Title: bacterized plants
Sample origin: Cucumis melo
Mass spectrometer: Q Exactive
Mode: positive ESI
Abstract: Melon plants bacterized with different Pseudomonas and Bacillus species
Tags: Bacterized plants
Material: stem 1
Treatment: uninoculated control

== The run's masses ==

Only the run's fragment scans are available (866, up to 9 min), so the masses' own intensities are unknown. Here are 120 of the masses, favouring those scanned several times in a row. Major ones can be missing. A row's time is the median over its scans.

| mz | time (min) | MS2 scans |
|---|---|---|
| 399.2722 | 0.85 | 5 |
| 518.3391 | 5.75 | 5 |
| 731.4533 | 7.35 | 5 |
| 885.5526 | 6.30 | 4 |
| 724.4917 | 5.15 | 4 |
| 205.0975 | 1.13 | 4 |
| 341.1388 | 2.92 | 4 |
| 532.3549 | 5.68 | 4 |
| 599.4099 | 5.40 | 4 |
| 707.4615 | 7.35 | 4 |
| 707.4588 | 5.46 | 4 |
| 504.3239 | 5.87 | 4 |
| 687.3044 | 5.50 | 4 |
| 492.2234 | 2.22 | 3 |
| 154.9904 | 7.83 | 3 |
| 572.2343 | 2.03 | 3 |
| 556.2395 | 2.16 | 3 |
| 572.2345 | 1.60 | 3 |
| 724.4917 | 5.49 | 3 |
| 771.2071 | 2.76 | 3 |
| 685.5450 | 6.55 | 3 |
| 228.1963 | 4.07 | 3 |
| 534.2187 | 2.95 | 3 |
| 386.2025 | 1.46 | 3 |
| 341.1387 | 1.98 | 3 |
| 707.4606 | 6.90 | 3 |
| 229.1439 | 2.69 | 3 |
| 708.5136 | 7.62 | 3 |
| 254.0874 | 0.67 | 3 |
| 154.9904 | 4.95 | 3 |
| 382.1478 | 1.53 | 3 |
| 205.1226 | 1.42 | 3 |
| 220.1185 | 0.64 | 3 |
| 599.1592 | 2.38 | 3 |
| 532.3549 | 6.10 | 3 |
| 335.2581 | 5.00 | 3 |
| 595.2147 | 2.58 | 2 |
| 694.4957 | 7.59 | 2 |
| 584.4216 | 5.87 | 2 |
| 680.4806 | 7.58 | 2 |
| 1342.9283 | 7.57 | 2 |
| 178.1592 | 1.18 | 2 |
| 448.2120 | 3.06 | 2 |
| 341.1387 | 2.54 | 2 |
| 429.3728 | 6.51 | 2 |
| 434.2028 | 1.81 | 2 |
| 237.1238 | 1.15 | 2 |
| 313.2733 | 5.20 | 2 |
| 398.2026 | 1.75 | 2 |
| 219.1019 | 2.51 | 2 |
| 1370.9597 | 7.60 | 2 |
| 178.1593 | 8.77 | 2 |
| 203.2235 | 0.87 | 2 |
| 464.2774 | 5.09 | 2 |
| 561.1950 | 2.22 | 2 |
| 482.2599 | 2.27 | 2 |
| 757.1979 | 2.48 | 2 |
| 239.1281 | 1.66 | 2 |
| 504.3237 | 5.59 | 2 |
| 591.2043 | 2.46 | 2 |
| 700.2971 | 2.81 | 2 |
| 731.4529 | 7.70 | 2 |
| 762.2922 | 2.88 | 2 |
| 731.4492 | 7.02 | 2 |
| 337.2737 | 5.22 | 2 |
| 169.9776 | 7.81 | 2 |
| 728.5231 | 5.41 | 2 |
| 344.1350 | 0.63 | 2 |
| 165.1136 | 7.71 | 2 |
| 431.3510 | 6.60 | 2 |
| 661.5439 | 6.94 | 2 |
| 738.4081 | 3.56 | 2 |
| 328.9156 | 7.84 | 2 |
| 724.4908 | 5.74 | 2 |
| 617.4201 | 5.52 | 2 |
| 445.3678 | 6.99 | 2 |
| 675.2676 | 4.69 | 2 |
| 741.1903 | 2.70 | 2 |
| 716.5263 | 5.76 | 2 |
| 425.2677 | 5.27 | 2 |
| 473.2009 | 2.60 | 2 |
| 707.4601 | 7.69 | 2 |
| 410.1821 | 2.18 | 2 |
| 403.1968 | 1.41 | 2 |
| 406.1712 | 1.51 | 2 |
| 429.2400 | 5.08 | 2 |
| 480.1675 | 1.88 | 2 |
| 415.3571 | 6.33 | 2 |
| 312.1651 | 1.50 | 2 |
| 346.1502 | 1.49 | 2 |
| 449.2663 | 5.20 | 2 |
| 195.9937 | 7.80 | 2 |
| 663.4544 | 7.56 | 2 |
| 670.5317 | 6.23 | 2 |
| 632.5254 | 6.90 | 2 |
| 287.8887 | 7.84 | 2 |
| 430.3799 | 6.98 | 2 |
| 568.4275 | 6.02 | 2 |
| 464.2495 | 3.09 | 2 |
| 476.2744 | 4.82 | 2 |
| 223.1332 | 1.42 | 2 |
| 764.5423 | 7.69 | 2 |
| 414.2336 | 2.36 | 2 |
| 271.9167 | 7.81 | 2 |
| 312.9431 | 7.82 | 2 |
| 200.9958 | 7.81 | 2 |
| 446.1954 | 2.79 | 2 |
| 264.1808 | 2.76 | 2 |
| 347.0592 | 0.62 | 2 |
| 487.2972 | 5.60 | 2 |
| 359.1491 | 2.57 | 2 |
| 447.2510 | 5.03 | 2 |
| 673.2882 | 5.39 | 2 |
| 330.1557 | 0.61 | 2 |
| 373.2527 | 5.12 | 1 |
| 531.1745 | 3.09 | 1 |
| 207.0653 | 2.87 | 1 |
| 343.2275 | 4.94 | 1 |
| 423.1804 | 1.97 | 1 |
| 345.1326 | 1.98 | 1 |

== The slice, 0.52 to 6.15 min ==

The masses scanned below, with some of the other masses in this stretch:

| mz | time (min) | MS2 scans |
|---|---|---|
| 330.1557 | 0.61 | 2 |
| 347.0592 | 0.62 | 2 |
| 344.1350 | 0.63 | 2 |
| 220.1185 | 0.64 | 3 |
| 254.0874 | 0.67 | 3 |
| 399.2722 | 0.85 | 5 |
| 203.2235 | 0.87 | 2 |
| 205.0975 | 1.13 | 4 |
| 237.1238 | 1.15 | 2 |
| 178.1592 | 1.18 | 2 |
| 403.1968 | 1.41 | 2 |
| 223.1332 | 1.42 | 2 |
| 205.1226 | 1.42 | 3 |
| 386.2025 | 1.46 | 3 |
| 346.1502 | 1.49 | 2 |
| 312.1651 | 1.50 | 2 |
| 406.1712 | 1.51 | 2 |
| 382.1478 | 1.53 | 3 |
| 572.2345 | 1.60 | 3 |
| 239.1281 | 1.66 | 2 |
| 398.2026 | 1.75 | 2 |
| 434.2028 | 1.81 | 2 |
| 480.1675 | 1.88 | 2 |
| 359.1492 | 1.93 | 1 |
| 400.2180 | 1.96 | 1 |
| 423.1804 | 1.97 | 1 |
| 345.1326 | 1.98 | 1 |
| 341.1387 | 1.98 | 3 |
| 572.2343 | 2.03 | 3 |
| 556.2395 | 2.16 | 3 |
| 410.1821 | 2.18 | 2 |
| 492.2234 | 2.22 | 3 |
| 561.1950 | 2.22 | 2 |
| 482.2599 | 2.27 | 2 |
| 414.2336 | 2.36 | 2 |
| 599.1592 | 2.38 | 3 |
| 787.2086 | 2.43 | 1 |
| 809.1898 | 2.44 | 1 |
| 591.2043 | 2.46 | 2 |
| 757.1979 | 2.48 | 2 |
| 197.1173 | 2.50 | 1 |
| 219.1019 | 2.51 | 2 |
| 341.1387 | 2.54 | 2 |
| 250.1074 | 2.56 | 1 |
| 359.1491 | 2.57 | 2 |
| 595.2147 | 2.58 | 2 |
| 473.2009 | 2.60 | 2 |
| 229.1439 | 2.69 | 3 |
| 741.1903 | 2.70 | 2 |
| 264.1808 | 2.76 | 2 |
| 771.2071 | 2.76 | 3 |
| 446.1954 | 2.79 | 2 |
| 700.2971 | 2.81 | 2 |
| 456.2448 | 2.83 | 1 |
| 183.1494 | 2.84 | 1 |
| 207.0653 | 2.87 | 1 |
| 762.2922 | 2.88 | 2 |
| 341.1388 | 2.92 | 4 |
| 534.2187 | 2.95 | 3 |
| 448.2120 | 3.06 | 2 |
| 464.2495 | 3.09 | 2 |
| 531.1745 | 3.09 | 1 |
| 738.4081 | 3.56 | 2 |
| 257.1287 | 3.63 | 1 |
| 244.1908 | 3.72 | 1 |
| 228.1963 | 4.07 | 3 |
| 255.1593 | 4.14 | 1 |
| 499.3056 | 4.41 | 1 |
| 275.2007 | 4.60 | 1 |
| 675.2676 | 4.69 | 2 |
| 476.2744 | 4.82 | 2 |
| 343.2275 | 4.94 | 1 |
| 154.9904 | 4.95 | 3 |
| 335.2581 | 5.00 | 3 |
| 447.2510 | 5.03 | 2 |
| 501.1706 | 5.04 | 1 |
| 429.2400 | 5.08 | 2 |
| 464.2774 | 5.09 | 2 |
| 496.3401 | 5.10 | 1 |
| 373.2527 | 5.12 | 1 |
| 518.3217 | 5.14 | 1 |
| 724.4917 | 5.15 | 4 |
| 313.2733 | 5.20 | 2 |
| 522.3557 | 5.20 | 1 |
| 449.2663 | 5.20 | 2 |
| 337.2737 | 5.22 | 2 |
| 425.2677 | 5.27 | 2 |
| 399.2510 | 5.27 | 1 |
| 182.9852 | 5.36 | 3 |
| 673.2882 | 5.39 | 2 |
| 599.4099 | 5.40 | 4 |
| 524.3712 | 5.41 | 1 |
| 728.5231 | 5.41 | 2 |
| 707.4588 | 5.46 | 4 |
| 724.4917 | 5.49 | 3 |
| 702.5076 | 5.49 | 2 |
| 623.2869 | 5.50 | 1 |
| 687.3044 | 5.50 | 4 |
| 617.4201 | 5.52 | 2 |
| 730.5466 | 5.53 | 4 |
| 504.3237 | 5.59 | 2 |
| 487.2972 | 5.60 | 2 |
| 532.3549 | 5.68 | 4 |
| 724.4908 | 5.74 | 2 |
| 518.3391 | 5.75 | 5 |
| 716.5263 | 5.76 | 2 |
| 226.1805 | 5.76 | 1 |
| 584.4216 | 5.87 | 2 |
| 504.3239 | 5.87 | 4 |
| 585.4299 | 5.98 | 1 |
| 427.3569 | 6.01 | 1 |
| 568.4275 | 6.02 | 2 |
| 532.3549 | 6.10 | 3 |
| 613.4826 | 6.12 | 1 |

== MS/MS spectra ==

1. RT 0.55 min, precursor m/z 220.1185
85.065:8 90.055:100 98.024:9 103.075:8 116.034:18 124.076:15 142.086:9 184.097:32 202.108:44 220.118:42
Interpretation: Putatively pantothenic acid (C9H17NO5, [M+H]+): CC(C)(CO)C(O)C(=O)NCCC(=O)O A positional isomer or stereoisomer could give the same spectrum. Belongs to Organooxygen compounds.
Peaks:
85.065 = C5H9O+
90.055 = C3H8NO2+
98.024 = C4H4NO2+
103.075 = C5H11O2+ (piece *C(O)C(C)(C)CO)
116.034 = C4H6NO3+ (piece *C(=O)NCCC(=O)O)
124.076 = C7H10NO+
142.086 = C7H12NO2+ (C2H6O3 lost)
184.097 = C9H14NO3+ (2 H2O lost)
202.108 = C9H16NO4+ (H2O lost)
220.118 = C9H18NO5+ precursor

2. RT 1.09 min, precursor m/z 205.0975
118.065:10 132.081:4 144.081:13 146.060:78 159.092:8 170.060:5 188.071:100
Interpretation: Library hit: Tryptophan; C11H12N2O2; [M+H]+; c1cccc2c(CC(N)C(=O)O)c[nH]c12. The spectrum does not separate it from O=C(O)CNCc1c[nH]c2ccccc12. Belongs to Indoles and derivatives.
Peaks:
118.065 = C8H8N+ (C3H5NO2 lost)
132.081 = C9H10N+ (C2H3NO2 lost)
144.081 = C10H10N+ (CH3NO2 lost)
146.060 = C9H8NO+ (C2H5NO lost)
159.092 = C10H11N2+ (CH2O2 lost)
170.060 = C11H8NO+ (H2O + NH3 lost)
188.071 = C11H10NO2+ (NH3 lost)

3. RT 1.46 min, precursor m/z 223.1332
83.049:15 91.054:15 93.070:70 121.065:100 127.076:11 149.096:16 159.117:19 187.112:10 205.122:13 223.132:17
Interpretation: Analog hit: a known compound | CC(=O)CCCCC(=O)CCCCC(=O)O | [M+H-H2O]+ | delta +12.0000 | +C. Ion formula C13H19O3+. The link is tentative.
Peaks:
83.049 = C5H7O+
91.054 = C7H7+
93.070 = C7H9+
121.065 = C8H9O+
127.076 = C7H11O2+ (C6H8O lost)
159.117 = C12H15+ (CH2O2 + H2O lost)
187.112 = C13H15O+ (2 H2O lost)
205.122 = C13H17O2+ (H2O lost)
223.132 = C13H19O3+ precursor

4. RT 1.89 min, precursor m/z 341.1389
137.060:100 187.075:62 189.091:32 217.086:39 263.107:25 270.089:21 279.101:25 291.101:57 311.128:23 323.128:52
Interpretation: Ion formula C20H21O5+; adduct and structure open. Estimated probability 1.00.
Peaks:
137.060 = C8H9O2+
187.075 = C12H11O2+
189.091 = C12H13O2+
217.086 = C13H13O3+
263.107 = C18H15O2+ (C2H6O3 lost)
270.089 = C16H14O4+•
279.101 = C18H15O3+ (C2H6O2 lost)
291.101 = C19H15O3+
311.128 = C19H19O4+ (CH2O lost)
323.128 = C20H19O4+ (H2O lost)

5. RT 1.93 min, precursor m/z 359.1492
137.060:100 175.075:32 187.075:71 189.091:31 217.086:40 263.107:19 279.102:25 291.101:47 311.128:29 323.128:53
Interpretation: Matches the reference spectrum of pinoresinol. Formula C20H22O6, ion [M+H]+, structure COc1cc(C2OCC3C(c4ccc(O)c(OC)c4)OCC23)ccc1O. Compound class: Lignans, neolignans and related compounds / Furanoid lignans.
Peaks:
137.060 = C8H9O2+
175.075 = C11H11O2+
187.075 = C12H11O2+
189.091 = C12H13O2+
217.086 = C13H13O3+
263.107 = C18H15O2+
279.102 = C18H15O3+
291.101 = C19H15O3+
311.128 = C19H19O4+ (CH4O2 lost)
323.128 = C20H19O4+ (2 H2O lost)

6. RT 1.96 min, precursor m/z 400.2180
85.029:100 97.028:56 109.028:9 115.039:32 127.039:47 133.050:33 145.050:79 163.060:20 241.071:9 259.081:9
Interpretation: C16H34NO10+; most likely C16H30O10 as [M+NH4]+. No structure assigned. Estimated probability 1.00. Likely class: Fatty Acyls.
Ranked candidates for C16H30O10 [M+NH4]+:
13% CC(C)CCOC1OC(COC2OCC(O)C(O)C2O)C(O)C(O)C1O
7% CCCCCOC1OC(COC2OCC(O)C(O)C2O)C(O)C(O)C1O (in silico)
80% something else
Peaks:
85.029 = C4H5O2+
97.028 = C5H5O2+
109.028 = C6H5O2+
115.039 = C5H7O3+
127.039 = C6H7O3+
133.050 = C5H9O4+
145.050 = C6H9O4+
163.060 = C6H11O5+

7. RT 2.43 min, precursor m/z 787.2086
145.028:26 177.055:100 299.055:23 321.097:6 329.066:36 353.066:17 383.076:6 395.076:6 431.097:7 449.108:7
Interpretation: [M+H]+ of C37H38O19: COc1cc(C=CC(=O)OCC2OC(OC3C(c4c(O)cc5oc(-c6ccc(O)c(O)c6)cc(=O)c5c4O)OC(CO)C(O)C3O)C(O)C(O)C2O)ccc1O, or an isomer much like it. Estimated probability 0.99. Likely class: Flavonoids.
Ranked candidates for C37H38O19 [M+H]+:
19% COc1cc(C=CC(=O)OCC2OC(OC3C(c4c(O)cc5oc(-c6ccc(O)c(O)c6)cc(=O)c5c4O)OC(CO)C(O)C3O)C(O)C(O)C2O)ccc1O
8% 7-O-(6-feruoylglucosyl)isoorientin, COc1cc(C=CC(=O)OCC2OC(Oc3cc4oc(-c5ccc(O)c(O)c5)cc(=O)c4c(O)c3C3OC(CO)C(O)C(O)C3O)C(O)C(O)C2O)ccc1O
73% something else
Peaks:
145.028 = C9H5O2+
177.055 = C10H9O3+
299.055 = C16H11O6+
321.097 = C16H17O7+
329.066 = C17H13O7+
353.066 = C19H13O7+
383.076 = C20H15O8+
395.076 = C21H15O8+
431.097 = C21H19O10+
449.108 = C21H21O11+

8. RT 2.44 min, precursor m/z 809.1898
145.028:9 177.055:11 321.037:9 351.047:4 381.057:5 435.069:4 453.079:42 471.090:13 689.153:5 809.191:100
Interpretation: Appears at about the same time as scan 7, and together they fit one molecule, C37H38O19, as [M+H]+ there and [M+Na]+ here. [M+Na]+ of C37H38O19: COc1cc(C=CC(=O)OCC2OC(OC3C(c4c(O)cc5oc(-c6ccc(O)c(O)c6)cc(=O)c5c4O)OC(CO)C(O)C3O)C(O)C(O)C2O)ccc1O, or an isomer much like it. Estimated probability 0.98. Likely class: Flavonoids.
Ranked candidates for C37H38O19 [M+Na]+:
24% COc1cc(C=CC(=O)OCC2OC(OC3C(c4c(O)cc5oc(-c6ccc(O)c(O)c6)cc(=O)c5c4O)OC(CO)C(O)C3O)C(O)C(O)C2O)ccc1O
76% something else
Peaks:
145.028 = C9H5O2+
177.055 = C10H9O3+
321.037 = C16H10NaO6+
351.047 = C17H12NaO7+
381.057 = C18H14NaO8+
453.079 = C21H18NaO10+
471.090 = C21H20NaO11+
689.153 = C35H29O15+
809.191 = C37H38NaO19+ precursor

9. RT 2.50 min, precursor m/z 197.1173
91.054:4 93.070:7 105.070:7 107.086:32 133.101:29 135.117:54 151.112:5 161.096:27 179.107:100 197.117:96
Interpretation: C11H16O3, seen as [M+H]+. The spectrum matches Loliolide, C12(C)CC(O)CC(C)(C)C1=CC(=O)O2 (MSI level 2). No standard was run, so an isomer is possible. (Benzofurans).
Peaks:
91.054 = C7H7+
93.070 = C7H9+
105.070 = C8H9+ (C3H8O3 lost)
107.086 = C8H11+ (C3H6O3 lost)
133.101 = C10H13+ (CH2O2 + H2O lost)
135.117 = C10H15+ (CH2O3 lost)
151.112 = C10H15O+ (CH2O2 lost)
161.096 = C11H13O+ (2 H2O lost)
179.107 = C11H15O2+ (H2O lost)
197.117 = C11H17O3+ precursor

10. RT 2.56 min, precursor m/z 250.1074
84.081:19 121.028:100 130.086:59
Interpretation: C13H16NO4+; most likely C13H15NO4 as [M+H]+. No structure assigned. Estimated probability 0.98.
Ranked candidates for C13H15NO4 [M+H]+:
12% 1-(4-hydroxybenzoyl)piperidine-2-carboxylic acid, O=C(O)C1CCCCN1C(=O)c1ccc(O)cc1
5% 1-(4-hydroxybenzoyl)-2-methylpyrrolidine-2-carboxylic acid, CC1(C(=O)O)CCCN1C(=O)c1ccc(O)cc1
83% something else
Peaks:
84.081 = C5H10N+
121.028 = C7H5O2+
130.086 = C6H12NO2+

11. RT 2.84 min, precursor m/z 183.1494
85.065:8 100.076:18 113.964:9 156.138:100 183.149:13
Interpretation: C10H19N2O+; most likely C10H18N2O as [M+H]+. No structure assigned. Estimated probability 0.95.
Peaks:
85.065 = C5H9O+ (C5H10N2 lost)
100.076 = C5H10NO+ (C5H9N lost)
156.138 = C9H18NO+ (HCN lost)
183.149 = C10H19N2O+ precursor

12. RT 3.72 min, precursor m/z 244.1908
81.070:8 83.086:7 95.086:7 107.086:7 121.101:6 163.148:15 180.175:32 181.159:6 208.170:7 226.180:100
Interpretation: C13H26NO3+; most likely C13H25NO3 as [M+H]+. No structure assigned. Estimated probability 0.99. Likely class: Fatty Acyls.
Ranked candidates for C13H25NO3 [M+H]+:
21% 13-amino-13-oxotridecanoic acid, NC(=O)CCCCCCCCCCCC(=O)O (in silico)
79% something else
Peaks:
81.070 = C6H9+
83.086 = C6H11+
95.086 = C7H11+
107.086 = C8H11+
121.101 = C9H13+
163.148 = C12H19+
180.175 = C12H22N+ (CH2O2 + H2O lost)
181.159 = C12H21O+ (CH5NO2 lost)
208.170 = C13H22NO+ (2 H2O lost)
226.180 = C13H24NO2+ (H2O lost)

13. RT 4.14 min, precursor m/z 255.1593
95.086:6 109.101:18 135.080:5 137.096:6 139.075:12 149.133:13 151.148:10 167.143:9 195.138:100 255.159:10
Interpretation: Ion formula C14H23O4+; adduct and structure open. Estimated probability 0.99.
Peaks:
95.086 = C7H11+
109.101 = C8H13+
135.080 = C9H11O+
137.096 = C9H13O+
139.075 = C8H11O2+
149.133 = C11H17+
151.148 = C11H19+
167.143 = C11H19O+ (C3H4O3 lost)
195.138 = C12H19O2+ (C2H4O2 lost)
255.159 = C14H23O4+ precursor

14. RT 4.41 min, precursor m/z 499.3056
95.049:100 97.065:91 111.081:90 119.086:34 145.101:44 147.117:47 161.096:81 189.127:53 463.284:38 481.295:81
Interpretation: Ion formula C30H43O6+; adduct and structure open. Estimated probability 1.00. Likely class: Steroids and steroid derivatives.
Peaks:
95.049 = C6H7O+
97.065 = C6H9O+
111.081 = C7H11O+
119.086 = C9H11+
145.101 = C11H13+
147.117 = C11H15+
161.096 = C11H13O+
189.127 = C13H17O+
463.284 = C30H39O4+ (2 H2O lost)
481.295 = C30H41O5+ (H2O lost)

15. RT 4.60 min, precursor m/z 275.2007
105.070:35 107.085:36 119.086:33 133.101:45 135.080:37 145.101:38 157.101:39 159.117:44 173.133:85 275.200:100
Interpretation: Ion formula C18H27O2+; adduct and structure open. Estimated probability 1.00. Likely class: Prenol lipids.
Peaks:
105.070 = C8H9+
107.085 = C8H11+
119.086 = C9H11+
133.101 = C10H13+
135.080 = C9H11O+
145.101 = C11H13+
157.101 = C12H13+
159.117 = C12H15+
173.133 = C13H17+
275.200 = C18H27O2+ precursor

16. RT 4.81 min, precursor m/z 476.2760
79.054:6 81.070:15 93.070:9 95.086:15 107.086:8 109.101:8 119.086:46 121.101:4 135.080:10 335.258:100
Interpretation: [M+H]+ of LPE 18:3, C23H42NO7P (rule-based lipid annotation).
Peaks:
79.054 = C6H7+
81.070 = C6H9+
93.070 = C7H9+
95.086 = C7H11+
107.086 = C8H11+
109.101 = C8H13+
119.086 = C9H11+
121.101 = C9H13+
135.080 = C9H11O+
335.258 = C21H35O3+

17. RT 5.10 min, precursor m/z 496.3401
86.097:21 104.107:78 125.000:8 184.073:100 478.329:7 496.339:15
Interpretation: LPC 16:0, C24H50NO7P, [M+H]+; lysophosphatidylcholine by its class-specific fragments. The spectrum gives chain length, not branching or attachment site.
Peaks:
86.097 = C5H12N+
104.107 = C5H14NO+
125.000 = C2H6O4P+
184.073 = C5H15NO4P+
478.329 = C24H49NO6P+ (H2O lost)
496.339 = C24H51NO7P+ precursor

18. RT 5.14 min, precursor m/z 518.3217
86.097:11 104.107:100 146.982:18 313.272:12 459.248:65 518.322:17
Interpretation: Elutes with scan 17, and together they fit one molecule, C24H50NO7P, as [M+H]+ there and [M+Na]+ here. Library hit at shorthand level: LPC 16:0 | C24H50NO7P | [M+Na]+. Class: lysophosphatidylcholine.
Peaks:
86.097 = C5H12N+
104.107 = C5H14NO+
146.982 = C2H5NaO4P+
459.248 = C21H41NaO7P+ (C3H9N lost)
518.322 = C24H50NNaO7P+ precursor

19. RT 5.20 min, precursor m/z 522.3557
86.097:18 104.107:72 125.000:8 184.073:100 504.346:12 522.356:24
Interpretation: lysophosphatidylcholine; LPC 18:1; C26H52NO7P; [M+H]+. Double-bond position and branching are not determined.
Peaks:
86.097 = C5H12N+
104.107 = C5H14NO+
125.000 = C2H6O4P+
184.073 = C5H15NO4P+
504.346 = C26H51NO6P+ (H2O lost)
522.356 = C26H53NO7P+ precursor

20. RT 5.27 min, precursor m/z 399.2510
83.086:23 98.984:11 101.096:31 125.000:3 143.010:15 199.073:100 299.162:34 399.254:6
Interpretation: Tri(butoxyethyl)phosphate, C18H39O7P, [M+H]+, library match (level 2). SMILES CCCCOCCOP(=O)(OCCOCCCC)OCCOCCCC. Class: Organic phosphoric acids and derivatives.
Peaks:
83.086 = C6H11+
98.984 = H4O4P+
101.096 = C6H13O+ (piece *CCOCCCC)
125.000 = C2H6O4P+
143.010 = C2H8O5P+
199.073 = C6H16O5P+
299.162 = C12H28O6P+ (piece *OP(=O)(OCCOCCCC)OCCOCCCC)
399.254 = C18H40O7P+ precursor

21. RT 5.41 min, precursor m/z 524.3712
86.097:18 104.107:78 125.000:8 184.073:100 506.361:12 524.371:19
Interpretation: lysophosphatidylcholine; LPC 18:0; C26H54NO7P; [M+H]+. Branching and the place of the chain on the backbone are not determined.
Peaks:
86.097 = C5H12N+
104.107 = C5H14NO+
125.000 = C2H6O4P+
184.073 = C5H15NO4P+
506.361 = C26H53NO6P+ (H2O lost)
524.371 = C26H55NO7P+ precursor

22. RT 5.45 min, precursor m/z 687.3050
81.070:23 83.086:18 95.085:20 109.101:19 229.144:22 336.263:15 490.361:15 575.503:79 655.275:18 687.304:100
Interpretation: C37H43N4O9+; most likely C37H42N4O9 as [M+H]+. No structure assigned. This scan alone may not settle the call. Estimated probability 0.72.
Peaks:
81.070 = C6H9+
83.086 = C6H11+
95.085 = C7H11+
109.101 = C8H13+
229.144 = C12H21O4+
655.275 = C36H39N4O8+ (CH4O lost)
687.304 = C37H43N4O9+ precursor

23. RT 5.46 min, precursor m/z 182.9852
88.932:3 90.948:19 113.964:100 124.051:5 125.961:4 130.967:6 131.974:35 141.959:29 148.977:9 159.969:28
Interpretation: Likely inorganic or metal-containing ion. Estimated probability 0.80.

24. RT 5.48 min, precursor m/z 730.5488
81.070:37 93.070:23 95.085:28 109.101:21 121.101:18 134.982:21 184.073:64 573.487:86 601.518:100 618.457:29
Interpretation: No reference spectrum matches. No confident formula. Low-mass fragments fit 121.101 C9H13+, 109.101 C8H13+, 95.085 C7H11+, 93.070 C7H9+, 81.070 C6H9+.

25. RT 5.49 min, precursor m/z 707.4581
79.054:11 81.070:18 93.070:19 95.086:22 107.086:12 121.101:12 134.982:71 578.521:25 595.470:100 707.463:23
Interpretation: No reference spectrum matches. No confident formula. Low-mass fragments fit 121.101 C9H13+, 107.086 C8H11+, 95.086 C7H11+, 93.070 C7H9+, 81.070 C6H9+, 79.054 C6H7+.

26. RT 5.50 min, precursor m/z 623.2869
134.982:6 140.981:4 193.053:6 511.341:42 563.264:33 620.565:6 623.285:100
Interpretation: Ion formula probably C36H39N4O6+.

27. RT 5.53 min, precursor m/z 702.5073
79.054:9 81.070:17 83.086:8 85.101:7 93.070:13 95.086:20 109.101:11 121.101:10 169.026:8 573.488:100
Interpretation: Ion formula C38H73NO8P+; adduct and structure open. Estimated probability 0.99. Likely class: Glycerophospholipids.
Peaks:
79.054 = C6H7+
81.070 = C6H9+
83.086 = C6H11+
85.101 = C6H13+
93.070 = C7H9+
95.086 = C7H11+
109.101 = C8H13+
121.101 = C9H13+
169.026 = C4H10O5P+
573.488 = C37H65O4+

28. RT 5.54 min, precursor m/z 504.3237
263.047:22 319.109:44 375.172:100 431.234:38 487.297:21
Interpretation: [M+NH4]+ of C29H43O4P; best candidate, uncertain: CC(C)(C)c1cc2c(c(C(C)(C)C)c1)OP(=O)(O)Oc1c(cc(C(C)(C)C)cc1C(C)(C)C)C2. Estimated probability 0.63.
Ranked candidates for C29H43O4P [M+NH4]+:
63% CC(C)(C)c1cc2c(c(C(C)(C)C)c1)OP(=O)(O)Oc1c(cc(C(C)(C)C)cc1C(C)(C)C)C2
37% something else
Peaks:
263.047 = C13H12O4P+
319.109 = C17H20O4P+
375.172 = C21H28O4P+
431.234 = C25H36O4P+ (C4H11N lost)
487.297 = C29H44O4P+ (NH3 lost)

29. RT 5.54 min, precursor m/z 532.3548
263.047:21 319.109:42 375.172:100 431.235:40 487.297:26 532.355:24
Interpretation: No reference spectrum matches. Tentative formulas, best first: C31H51NO4P+ 0.29. Losses from the precursor: C2H7N to 487.297.

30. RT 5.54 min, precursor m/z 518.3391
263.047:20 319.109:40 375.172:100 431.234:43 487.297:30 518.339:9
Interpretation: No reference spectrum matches. Tentative formulas, best first: C30H49NO4P+ 0.25. Losses from the precursor: CH5N to 487.297.

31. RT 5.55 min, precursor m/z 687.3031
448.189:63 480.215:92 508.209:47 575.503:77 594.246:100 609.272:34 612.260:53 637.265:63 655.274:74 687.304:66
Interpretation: Ion formula probably C37H43N4O9+. This ion alone may not settle the call. Estimated probability 0.71.
Peaks:
508.209 = C27H30N3O7+
609.272 = C35H37N4O6+ (C2H6O3 lost)
612.260 = C36H38NO8+ (CH5N3O lost)
637.265 = C36H37N4O7+
655.274 = C36H39N4O8+ (CH4O lost)
687.304 = C37H43N4O9+ precursor

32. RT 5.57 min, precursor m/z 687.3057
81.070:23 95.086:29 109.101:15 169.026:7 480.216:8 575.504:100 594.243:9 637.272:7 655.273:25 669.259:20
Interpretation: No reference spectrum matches. No confident formula. Low-mass fragments fit 109.101 C8H13+, 95.086 C7H11+, 81.070 C6H9+.

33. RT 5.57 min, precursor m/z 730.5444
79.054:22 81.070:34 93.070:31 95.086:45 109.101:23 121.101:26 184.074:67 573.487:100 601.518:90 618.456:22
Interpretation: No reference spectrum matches. No confident formula. Low-mass fragments fit 121.101 C9H13+, 109.101 C8H13+, 95.086 C7H11+, 93.070 C7H9+, 81.070 C6H9+, 79.054 C6H7+.

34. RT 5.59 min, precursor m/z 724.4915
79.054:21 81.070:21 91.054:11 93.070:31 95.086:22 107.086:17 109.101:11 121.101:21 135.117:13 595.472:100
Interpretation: Ion formula probably C40H71NO8P+. Estimated probability 0.86.
Peaks:
79.054 = C6H7+
81.070 = C6H9+
91.054 = C7H7+
93.070 = C7H9+
95.086 = C7H11+
107.086 = C8H11+
109.101 = C8H13+
121.101 = C9H13+
135.117 = C10H15+

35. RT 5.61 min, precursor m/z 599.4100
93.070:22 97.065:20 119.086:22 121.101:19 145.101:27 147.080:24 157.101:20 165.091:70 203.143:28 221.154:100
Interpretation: Ion formula probably C40H55O4+. Estimated probability 0.81.
Peaks:
93.070 = C7H9+
97.065 = C6H9O+
119.086 = C9H11+
121.101 = C9H13+
145.101 = C11H13+
147.080 = C10H11O+
157.101 = C12H13+
165.091 = C10H13O2+
203.143 = C14H19O+
221.154 = C14H21O2+

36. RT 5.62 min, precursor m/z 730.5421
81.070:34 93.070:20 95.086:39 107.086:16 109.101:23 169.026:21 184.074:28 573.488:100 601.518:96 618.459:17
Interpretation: Ion formula probably C40H77NO8P+. Estimated probability 0.55.
Peaks:
81.070 = C6H9+
93.070 = C7H9+
95.086 = C7H11+
107.086 = C8H11+
109.101 = C8H13+
169.026 = C4H10O5P+
184.074 = C5H15NO4P+
573.488 = C37H65O4+
601.518 = C39H69O4+

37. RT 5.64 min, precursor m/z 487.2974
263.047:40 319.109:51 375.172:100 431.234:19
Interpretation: Appears at about the same time as scan 28, and the two masses fit one molecule, C29H43O4P, as [M+NH4]+ there and [M+H]+ here. [M+H]+ of C29H43O4P; best candidate, uncertain: CC(C)(C)c1cc2c(c(C(C)(C)C)c1)OP(=O)(O)Oc1c(cc(C(C)(C)C)cc1C(C)(C)C)C2. Estimated probability 0.54. Likely class: Organic phosphoric acids and derivatives.
Ranked candidates for C29H43O4P [M+H]+:
54% CC(C)(C)c1cc2c(c(C(C)(C)C)c1)OP(=O)(O)Oc1c(cc(C(C)(C)C)cc1C(C)(C)C)C2
4% CC(C)(C)c1ccc2c(C(C)(C)C)c1Cc1c(C(C)(C)C)ccc(c1C(C)(C)C)OP(=O)(O)O2
4% COP1(=O)Oc2c(cc(C(C)(C)C)cc2C(C)(C)C)-c2cc(C(C)(C)C)cc(C(C)(C)C)c2O1
4% CC(C)(C)c1cc2c(c(C(C)(C)C)c1)Cc1c(cc(C(C)(C)C)cc1C(C)(C)C)OP(=O)(O)O2
34% something else
Peaks:
263.047 = C13H12O4P+
319.109 = C17H20O4P+
375.172 = C21H28O4P+
431.234 = C25H36O4P+ (C4H8 lost)

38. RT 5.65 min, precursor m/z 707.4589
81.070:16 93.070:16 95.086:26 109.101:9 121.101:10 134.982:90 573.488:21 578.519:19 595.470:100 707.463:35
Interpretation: C38H69NaO8P+; most likely C38H69O8P as [M+Na]+. No structure assigned. Estimated probability 0.94. Likely class: Glycerophospholipids.
Peaks:
81.070 = C6H9+
93.070 = C7H9+
95.086 = C7H11+
109.101 = C8H13+
121.101 = C9H13+
134.982 = CH5NaO4P+
573.488 = C37H65O4+
707.463 = C38H69NaO8P+ precursor

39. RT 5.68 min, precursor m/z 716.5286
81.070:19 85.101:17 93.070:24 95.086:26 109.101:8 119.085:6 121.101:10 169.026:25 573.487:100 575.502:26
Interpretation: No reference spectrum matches. Tentative formulas, best first: C37H75NNaO10+ 0.46. Low-mass fragments fit 121.101 C9H13+, 119.085 C9H11+, 109.101 C8H13+, 95.086 C7H11+, 93.070 C7H9+, 85.101 C6H13+, 81.070 C6H9+.

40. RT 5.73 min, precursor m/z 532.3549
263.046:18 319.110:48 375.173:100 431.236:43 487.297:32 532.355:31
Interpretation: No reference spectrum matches. Tentative formulas, best first: C31H51NO4P+ 0.28. Losses from the precursor: C2H7N to 487.297.

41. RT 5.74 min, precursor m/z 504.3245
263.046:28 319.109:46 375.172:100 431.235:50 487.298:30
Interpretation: [M+NH4]+ of C29H43O4P; best candidate, uncertain: CC(C)(C)c1cc2c(c(C(C)(C)C)c1)OP(=O)(O)Oc1c(cc(C(C)(C)C)cc1C(C)(C)C)C2. Estimated probability 0.63.
Ranked candidates for C29H43O4P [M+NH4]+:
63% CC(C)(C)c1cc2c(c(C(C)(C)C)c1)OP(=O)(O)Oc1c(cc(C(C)(C)C)cc1C(C)(C)C)C2
37% something else
Peaks:
263.046 = C13H12O4P+
319.109 = C17H20O4P+
375.172 = C21H28O4P+
431.235 = C25H36O4P+ (C4H11N lost)
487.298 = C29H44O4P+ (NH3 lost)

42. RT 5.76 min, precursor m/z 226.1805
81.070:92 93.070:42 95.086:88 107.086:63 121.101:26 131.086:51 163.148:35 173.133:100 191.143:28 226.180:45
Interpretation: Level 3: related to the [M+H-H2O]+ ion of Brassylic acid, O=C(O)CCCCCCCCCCCC(=O)O, with +HN -O (-0.9840 Da). That gives C13H24NO2+. Likely change: O replaced by NH (such as acid to amide). The scaffold is a hypothesis.
Peaks:
81.070 = C6H9+
93.070 = C7H9+
95.086 = C7H11+
107.086 = C8H11+
121.101 = C9H13+
131.086 = C10H11+
163.148 = C12H19+ (CH5NO2 lost)
173.133 = C13H17+ (2 H2O + NH3 lost)
191.143 = C13H19O+ (H2O + NH3 lost)
226.180 = C13H24NO2+ precursor

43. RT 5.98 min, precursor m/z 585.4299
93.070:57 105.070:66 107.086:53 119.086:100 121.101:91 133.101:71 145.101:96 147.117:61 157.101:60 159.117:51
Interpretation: Neutral formula C40H56O3 ([M+H]+); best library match Antheraxanthin, SMILES CC(C=CC=C(C)C=CC1=C(C)CC(O)CC1(C)C)=CC=CC=C(C)C=CC=C(C)C=CC12OC1(C)CC(O)CC2(C)C. Isomers are not excluded. Belongs to Lipids and lipid-like molecules > Prenol lipids.
Peaks:
93.070 = C7H9+
105.070 = C8H9+
107.086 = C8H11+
119.086 = C9H11+
121.101 = C9H13+
133.101 = C10H13+
145.101 = C11H13+
147.117 = C11H15+
157.101 = C12H13+
159.117 = C12H15+

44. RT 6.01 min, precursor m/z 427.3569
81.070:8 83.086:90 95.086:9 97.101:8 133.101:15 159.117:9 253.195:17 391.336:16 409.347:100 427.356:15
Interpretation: Ion formula C29H47O2+; adduct and structure open. Estimated probability 0.98. Likely class: Steroids and steroid derivatives.
Peaks:
81.070 = C6H9+
83.086 = C6H11+
95.086 = C7H11+
97.101 = C7H13+
133.101 = C10H13+
159.117 = C12H15+
253.195 = C19H25+
391.336 = C29H43+ (2 H2O lost)
409.347 = C29H45O+ (H2O lost)
427.356 = C29H47O2+ precursor

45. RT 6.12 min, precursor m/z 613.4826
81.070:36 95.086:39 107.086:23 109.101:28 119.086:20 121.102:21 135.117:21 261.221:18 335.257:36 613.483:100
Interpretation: C39H65O5+; most likely C39H64O5 as [M+H]+. No structure assigned. Estimated probability 0.95. Likely class: Glycerolipids.
Peaks:
81.070 = C6H9+
95.086 = C7H11+
107.086 = C8H11+
109.101 = C8H13+
119.086 = C9H11+
121.102 = C9H13+
135.117 = C10H15+
261.221 = C18H29O+
335.257 = C21H35O3+
613.483 = C39H65O5+ precursor

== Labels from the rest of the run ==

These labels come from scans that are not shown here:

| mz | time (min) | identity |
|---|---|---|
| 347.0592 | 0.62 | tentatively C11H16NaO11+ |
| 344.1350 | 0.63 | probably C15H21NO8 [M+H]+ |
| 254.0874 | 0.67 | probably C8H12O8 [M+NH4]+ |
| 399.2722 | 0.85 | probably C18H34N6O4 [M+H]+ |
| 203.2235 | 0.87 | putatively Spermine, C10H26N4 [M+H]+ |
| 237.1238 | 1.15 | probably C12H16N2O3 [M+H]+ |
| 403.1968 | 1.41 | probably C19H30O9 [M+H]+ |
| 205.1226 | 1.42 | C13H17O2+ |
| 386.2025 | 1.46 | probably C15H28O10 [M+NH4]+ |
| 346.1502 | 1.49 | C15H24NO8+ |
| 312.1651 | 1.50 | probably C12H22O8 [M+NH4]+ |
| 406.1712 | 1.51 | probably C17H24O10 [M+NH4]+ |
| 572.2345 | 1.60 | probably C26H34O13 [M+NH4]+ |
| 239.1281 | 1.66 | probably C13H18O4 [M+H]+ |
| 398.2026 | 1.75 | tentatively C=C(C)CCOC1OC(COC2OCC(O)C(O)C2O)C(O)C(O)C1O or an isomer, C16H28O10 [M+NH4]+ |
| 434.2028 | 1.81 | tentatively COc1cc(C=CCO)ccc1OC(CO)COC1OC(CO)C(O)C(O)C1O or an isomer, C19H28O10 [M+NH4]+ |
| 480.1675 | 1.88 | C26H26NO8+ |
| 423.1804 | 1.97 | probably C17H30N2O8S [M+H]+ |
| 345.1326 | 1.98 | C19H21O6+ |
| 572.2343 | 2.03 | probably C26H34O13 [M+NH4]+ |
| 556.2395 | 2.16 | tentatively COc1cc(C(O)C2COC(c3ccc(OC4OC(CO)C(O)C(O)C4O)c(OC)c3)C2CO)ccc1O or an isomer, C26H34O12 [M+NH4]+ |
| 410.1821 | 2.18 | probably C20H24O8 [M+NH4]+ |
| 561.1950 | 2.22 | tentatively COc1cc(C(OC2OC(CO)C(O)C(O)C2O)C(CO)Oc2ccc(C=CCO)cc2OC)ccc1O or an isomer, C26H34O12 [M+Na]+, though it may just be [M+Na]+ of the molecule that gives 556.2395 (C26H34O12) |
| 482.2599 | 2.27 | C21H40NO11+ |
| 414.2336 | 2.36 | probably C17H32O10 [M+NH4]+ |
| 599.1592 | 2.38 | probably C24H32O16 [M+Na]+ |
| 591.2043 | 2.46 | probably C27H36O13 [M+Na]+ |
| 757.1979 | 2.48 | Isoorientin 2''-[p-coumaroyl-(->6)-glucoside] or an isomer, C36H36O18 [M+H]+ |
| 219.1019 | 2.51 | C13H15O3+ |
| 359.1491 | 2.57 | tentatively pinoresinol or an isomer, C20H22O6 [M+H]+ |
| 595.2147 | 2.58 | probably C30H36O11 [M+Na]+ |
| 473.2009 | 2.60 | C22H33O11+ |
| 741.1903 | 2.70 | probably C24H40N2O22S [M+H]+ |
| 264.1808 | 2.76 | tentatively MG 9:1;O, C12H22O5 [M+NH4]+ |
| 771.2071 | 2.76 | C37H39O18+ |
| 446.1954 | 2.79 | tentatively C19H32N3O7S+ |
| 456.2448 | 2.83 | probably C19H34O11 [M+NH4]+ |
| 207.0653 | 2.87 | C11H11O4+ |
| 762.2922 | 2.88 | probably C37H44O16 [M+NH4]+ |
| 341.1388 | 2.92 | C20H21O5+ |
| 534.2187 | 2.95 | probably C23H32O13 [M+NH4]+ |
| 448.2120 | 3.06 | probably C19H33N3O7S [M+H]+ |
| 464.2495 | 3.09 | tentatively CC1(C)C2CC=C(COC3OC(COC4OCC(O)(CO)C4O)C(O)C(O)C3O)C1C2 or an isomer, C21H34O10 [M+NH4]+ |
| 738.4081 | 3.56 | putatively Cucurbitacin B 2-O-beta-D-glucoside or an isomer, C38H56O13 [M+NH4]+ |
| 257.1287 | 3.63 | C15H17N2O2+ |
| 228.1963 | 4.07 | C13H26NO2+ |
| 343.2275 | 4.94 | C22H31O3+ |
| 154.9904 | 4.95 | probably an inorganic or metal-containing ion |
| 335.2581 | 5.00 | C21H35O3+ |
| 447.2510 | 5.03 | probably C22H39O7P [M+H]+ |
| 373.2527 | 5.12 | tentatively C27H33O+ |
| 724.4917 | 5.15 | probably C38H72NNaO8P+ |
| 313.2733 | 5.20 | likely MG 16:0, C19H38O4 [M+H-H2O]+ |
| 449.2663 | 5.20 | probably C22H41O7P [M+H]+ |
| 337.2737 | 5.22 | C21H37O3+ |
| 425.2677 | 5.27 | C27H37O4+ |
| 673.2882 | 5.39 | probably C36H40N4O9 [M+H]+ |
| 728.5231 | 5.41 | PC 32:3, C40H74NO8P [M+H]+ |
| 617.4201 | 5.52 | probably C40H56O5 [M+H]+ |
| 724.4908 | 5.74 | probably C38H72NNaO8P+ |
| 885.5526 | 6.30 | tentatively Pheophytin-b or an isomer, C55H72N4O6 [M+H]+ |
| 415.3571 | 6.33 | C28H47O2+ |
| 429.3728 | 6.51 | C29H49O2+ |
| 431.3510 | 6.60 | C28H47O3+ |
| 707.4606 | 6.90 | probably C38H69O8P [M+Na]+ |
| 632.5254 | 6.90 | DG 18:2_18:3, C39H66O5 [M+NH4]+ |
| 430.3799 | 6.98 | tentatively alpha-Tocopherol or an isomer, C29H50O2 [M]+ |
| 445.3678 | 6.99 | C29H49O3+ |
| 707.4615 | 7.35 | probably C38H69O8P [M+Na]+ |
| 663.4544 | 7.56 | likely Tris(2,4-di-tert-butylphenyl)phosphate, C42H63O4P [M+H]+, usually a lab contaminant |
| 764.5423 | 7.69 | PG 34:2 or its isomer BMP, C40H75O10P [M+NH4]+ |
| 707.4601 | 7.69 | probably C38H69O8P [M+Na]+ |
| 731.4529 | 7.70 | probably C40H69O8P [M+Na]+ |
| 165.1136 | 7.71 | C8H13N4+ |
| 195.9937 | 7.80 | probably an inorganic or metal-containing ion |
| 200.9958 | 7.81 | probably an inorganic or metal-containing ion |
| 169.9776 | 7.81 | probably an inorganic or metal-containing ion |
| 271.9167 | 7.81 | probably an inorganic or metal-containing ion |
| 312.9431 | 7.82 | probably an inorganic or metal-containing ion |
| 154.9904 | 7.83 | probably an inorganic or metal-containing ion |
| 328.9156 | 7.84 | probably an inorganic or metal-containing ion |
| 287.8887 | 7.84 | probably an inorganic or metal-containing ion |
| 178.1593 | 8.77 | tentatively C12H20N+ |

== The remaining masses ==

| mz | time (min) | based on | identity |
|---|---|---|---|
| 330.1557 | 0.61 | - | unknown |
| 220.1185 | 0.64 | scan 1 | putatively pantothenic acid, C9H17NO5 [M+H]+ |
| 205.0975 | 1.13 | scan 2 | putatively Tryptophan or an isomer, C11H12N2O2 [M+H]+ |
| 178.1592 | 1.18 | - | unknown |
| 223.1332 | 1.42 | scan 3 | C13H19O3+ |
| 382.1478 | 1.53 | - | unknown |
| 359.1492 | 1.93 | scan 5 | putatively pinoresinol, C20H22O6 [M+H]+ |
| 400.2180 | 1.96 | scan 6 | probably C16H30O10 [M+NH4]+ |
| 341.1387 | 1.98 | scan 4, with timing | probably [M+H-H2O]+ of the molecule that gives 359.1492 (putatively pinoresinol) |
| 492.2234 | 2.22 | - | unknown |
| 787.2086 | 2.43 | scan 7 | COc1cc(C=CC(=O)OCC2OC(OC3C(c4c(O)cc5oc(-c6ccc(O)c(O)c6)cc(=O)c5c4O)OC(CO)C(O)C3O)C(O)C(O)C2O)ccc1O or an isomer, C37H38O19 [M+H]+ |
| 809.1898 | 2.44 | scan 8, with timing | probably [M+Na]+ of the molecule that gives 787.2086 (C37H38O19) |
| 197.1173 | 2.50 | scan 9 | putatively Loliolide, C11H16O3 [M+H]+ |
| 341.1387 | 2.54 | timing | probably [M+H-H2O]+ of the molecule that gives 359.1491 (tentatively pinoresinol or an isomer) |
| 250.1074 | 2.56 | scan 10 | probably C13H15NO4 [M+H]+ |
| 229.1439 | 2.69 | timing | probably [M+H-H2O]+ of the molecule that gives 264.1808 (tentatively MG 9:1;O) |
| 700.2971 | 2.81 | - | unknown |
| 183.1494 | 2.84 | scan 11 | probably C10H18N2O [M+H]+ |
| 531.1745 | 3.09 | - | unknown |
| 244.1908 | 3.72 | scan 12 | probably C13H25NO3 [M+H]+ |
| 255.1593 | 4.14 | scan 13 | C14H23O4+ |
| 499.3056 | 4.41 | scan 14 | C30H43O6+ |
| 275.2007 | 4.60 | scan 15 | C18H27O2+ |
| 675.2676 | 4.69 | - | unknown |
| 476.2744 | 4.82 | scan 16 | LPE 18:3, C23H42NO7P [M+H]+ |
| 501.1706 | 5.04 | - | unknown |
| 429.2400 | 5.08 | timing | probably [M+H-H2O]+ of the molecule that gives 447.2510 (C22H39O7P) |
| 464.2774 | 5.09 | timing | probably [M+NH4]+ of the molecule that gives 447.2510 (C22H39O7P) |
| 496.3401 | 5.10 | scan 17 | LPC 16:0, C24H50NO7P [M+H]+ |
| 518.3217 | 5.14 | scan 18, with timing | probably [M+Na]+ of the molecule that gives 496.3401 (LPC 16:0) |
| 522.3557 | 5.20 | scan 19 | LPC 18:1, C26H52NO7P [M+H]+ |
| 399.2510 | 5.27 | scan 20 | putatively Tri(butoxyethyl)phosphate, C18H39O7P [M+H]+, usually a lab contaminant |
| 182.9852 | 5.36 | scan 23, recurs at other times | probably an inorganic or metal-containing ion (perhaps background, or a peak's tail) |
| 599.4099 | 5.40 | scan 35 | tentatively C40H55O4+ |
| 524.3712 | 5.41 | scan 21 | LPC 18:0, C26H54NO7P [M+H]+ |
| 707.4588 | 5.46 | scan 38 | probably C38H69O8P [M+Na]+ |
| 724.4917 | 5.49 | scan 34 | tentatively C40H71NO8P+ |
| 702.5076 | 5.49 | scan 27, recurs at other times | C38H73NO8P+ (perhaps background, or a peak's tail) |
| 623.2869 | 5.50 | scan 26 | tentatively C36H39N4O6+ |
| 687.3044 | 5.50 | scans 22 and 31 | probably C37H42N4O9 [M+H]+ |
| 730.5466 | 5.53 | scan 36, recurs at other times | tentatively C40H77NO8P+ (perhaps background, or a peak's tail) |
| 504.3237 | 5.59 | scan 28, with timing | probably [M+NH4]+ of the molecule that gives 487.2972 (C29H43O4P), usually a lab contaminant |
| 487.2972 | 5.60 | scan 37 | tentatively CC(C)(C)c1cc2c(c(C(C)(C)C)c1)OP(=O)(O)Oc1c(cc(C(C)(C)C)cc1C(C)(C)C)C2, C29H43O4P [M+H]+, usually a lab contaminant |
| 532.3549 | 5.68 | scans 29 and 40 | unknown |
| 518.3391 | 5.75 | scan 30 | unknown |
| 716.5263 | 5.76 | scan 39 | unknown |
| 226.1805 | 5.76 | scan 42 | C13H24NO2+ |
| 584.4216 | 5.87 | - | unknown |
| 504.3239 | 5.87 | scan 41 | tentatively CC(C)(C)c1cc2c(c(C(C)(C)C)c1)OP(=O)(O)Oc1c(cc(C(C)(C)C)cc1C(C)(C)C)C2, C29H43O4P [M+NH4]+, usually a lab contaminant |
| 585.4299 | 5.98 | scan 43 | putatively Antheraxanthin, C40H56O3 [M+H]+ |
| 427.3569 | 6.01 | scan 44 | C29H47O2+ |
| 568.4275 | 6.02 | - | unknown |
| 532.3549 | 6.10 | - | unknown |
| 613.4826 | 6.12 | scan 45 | probably C39H64O5 [M+H]+ |
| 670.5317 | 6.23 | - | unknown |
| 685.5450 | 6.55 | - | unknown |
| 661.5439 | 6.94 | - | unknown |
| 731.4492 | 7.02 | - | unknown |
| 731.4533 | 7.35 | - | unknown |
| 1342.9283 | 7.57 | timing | probably [2M+NH4]+ of the molecule that gives 663.4544 (likely Tris(2,4-di-tert-butylphenyl)phosphate), usually a lab contaminant |
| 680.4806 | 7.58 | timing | probably [M+NH4]+ of the molecule that gives 663.4544 (likely Tris(2,4-di-tert-butylphenyl)phosphate), usually a lab contaminant |
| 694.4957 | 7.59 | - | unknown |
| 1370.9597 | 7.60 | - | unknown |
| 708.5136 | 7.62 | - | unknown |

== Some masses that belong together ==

- At 1.93 min, 2 masses probably come from one molecule, putatively pinoresinol (C20H22O6): 359.1492 [M+H]+ and 341.1387 [M+H-H2O]+.
- At 2.43 min, 2 masses probably come from one molecule, COc1cc(C=CC(=O)OCC2OC(OC3C(c4c(O)cc5oc(-c6ccc(O)c(O)c6)cc(=O)c5c4O)OC(CO)C(O)C3O)C(O)C(O)C2O)ccc1O or an isomer (C37H38O19): 787.2086 [M+H]+ and 809.1898 [M+Na]+.
- At 2.57 min, 2 masses probably come from one molecule, tentatively pinoresinol or an isomer (C20H22O6): 359.1491 [M+H]+ and 341.1387 [M+H-H2O]+.
- At 2.76 min, 2 masses probably come from one molecule, tentatively MG 9:1;O (C12H22O5): 264.1808 [M+NH4]+ and 229.1439 [M+H-H2O]+.
- At 5.03 min, 3 masses probably come from one molecule, C22H39O7P: 447.2510 [M+H]+, 464.2774 [M+NH4]+ and 429.2400 [M+H-H2O]+.
- At 5.10 min, 2 masses probably come from one molecule, LPC 16:0 (C24H50NO7P): 496.3401 [M+H]+ and 518.3217 [M+Na]+.
- At 5.60 min, 2 masses probably come from one molecule, tentatively CC(C)(C)c1cc2c(c(C(C)(C)C)c1)OP(=O)(O)Oc1c(cc(C(C)(C)C)cc1C(C)(C)C)C2 (C29H43O4P), usually a lab contaminant: 487.2972 [M+H]+ and 504.3237 [M+NH4]+.
- At 7.56 min, 3 masses probably come from one molecule, likely Tris(2,4-di-tert-butylphenyl)phosphate (C42H63O4P), usually a lab contaminant: 663.4544 [M+H]+, 680.4806 [M+NH4]+ and 1342.9283 [2M+NH4]+.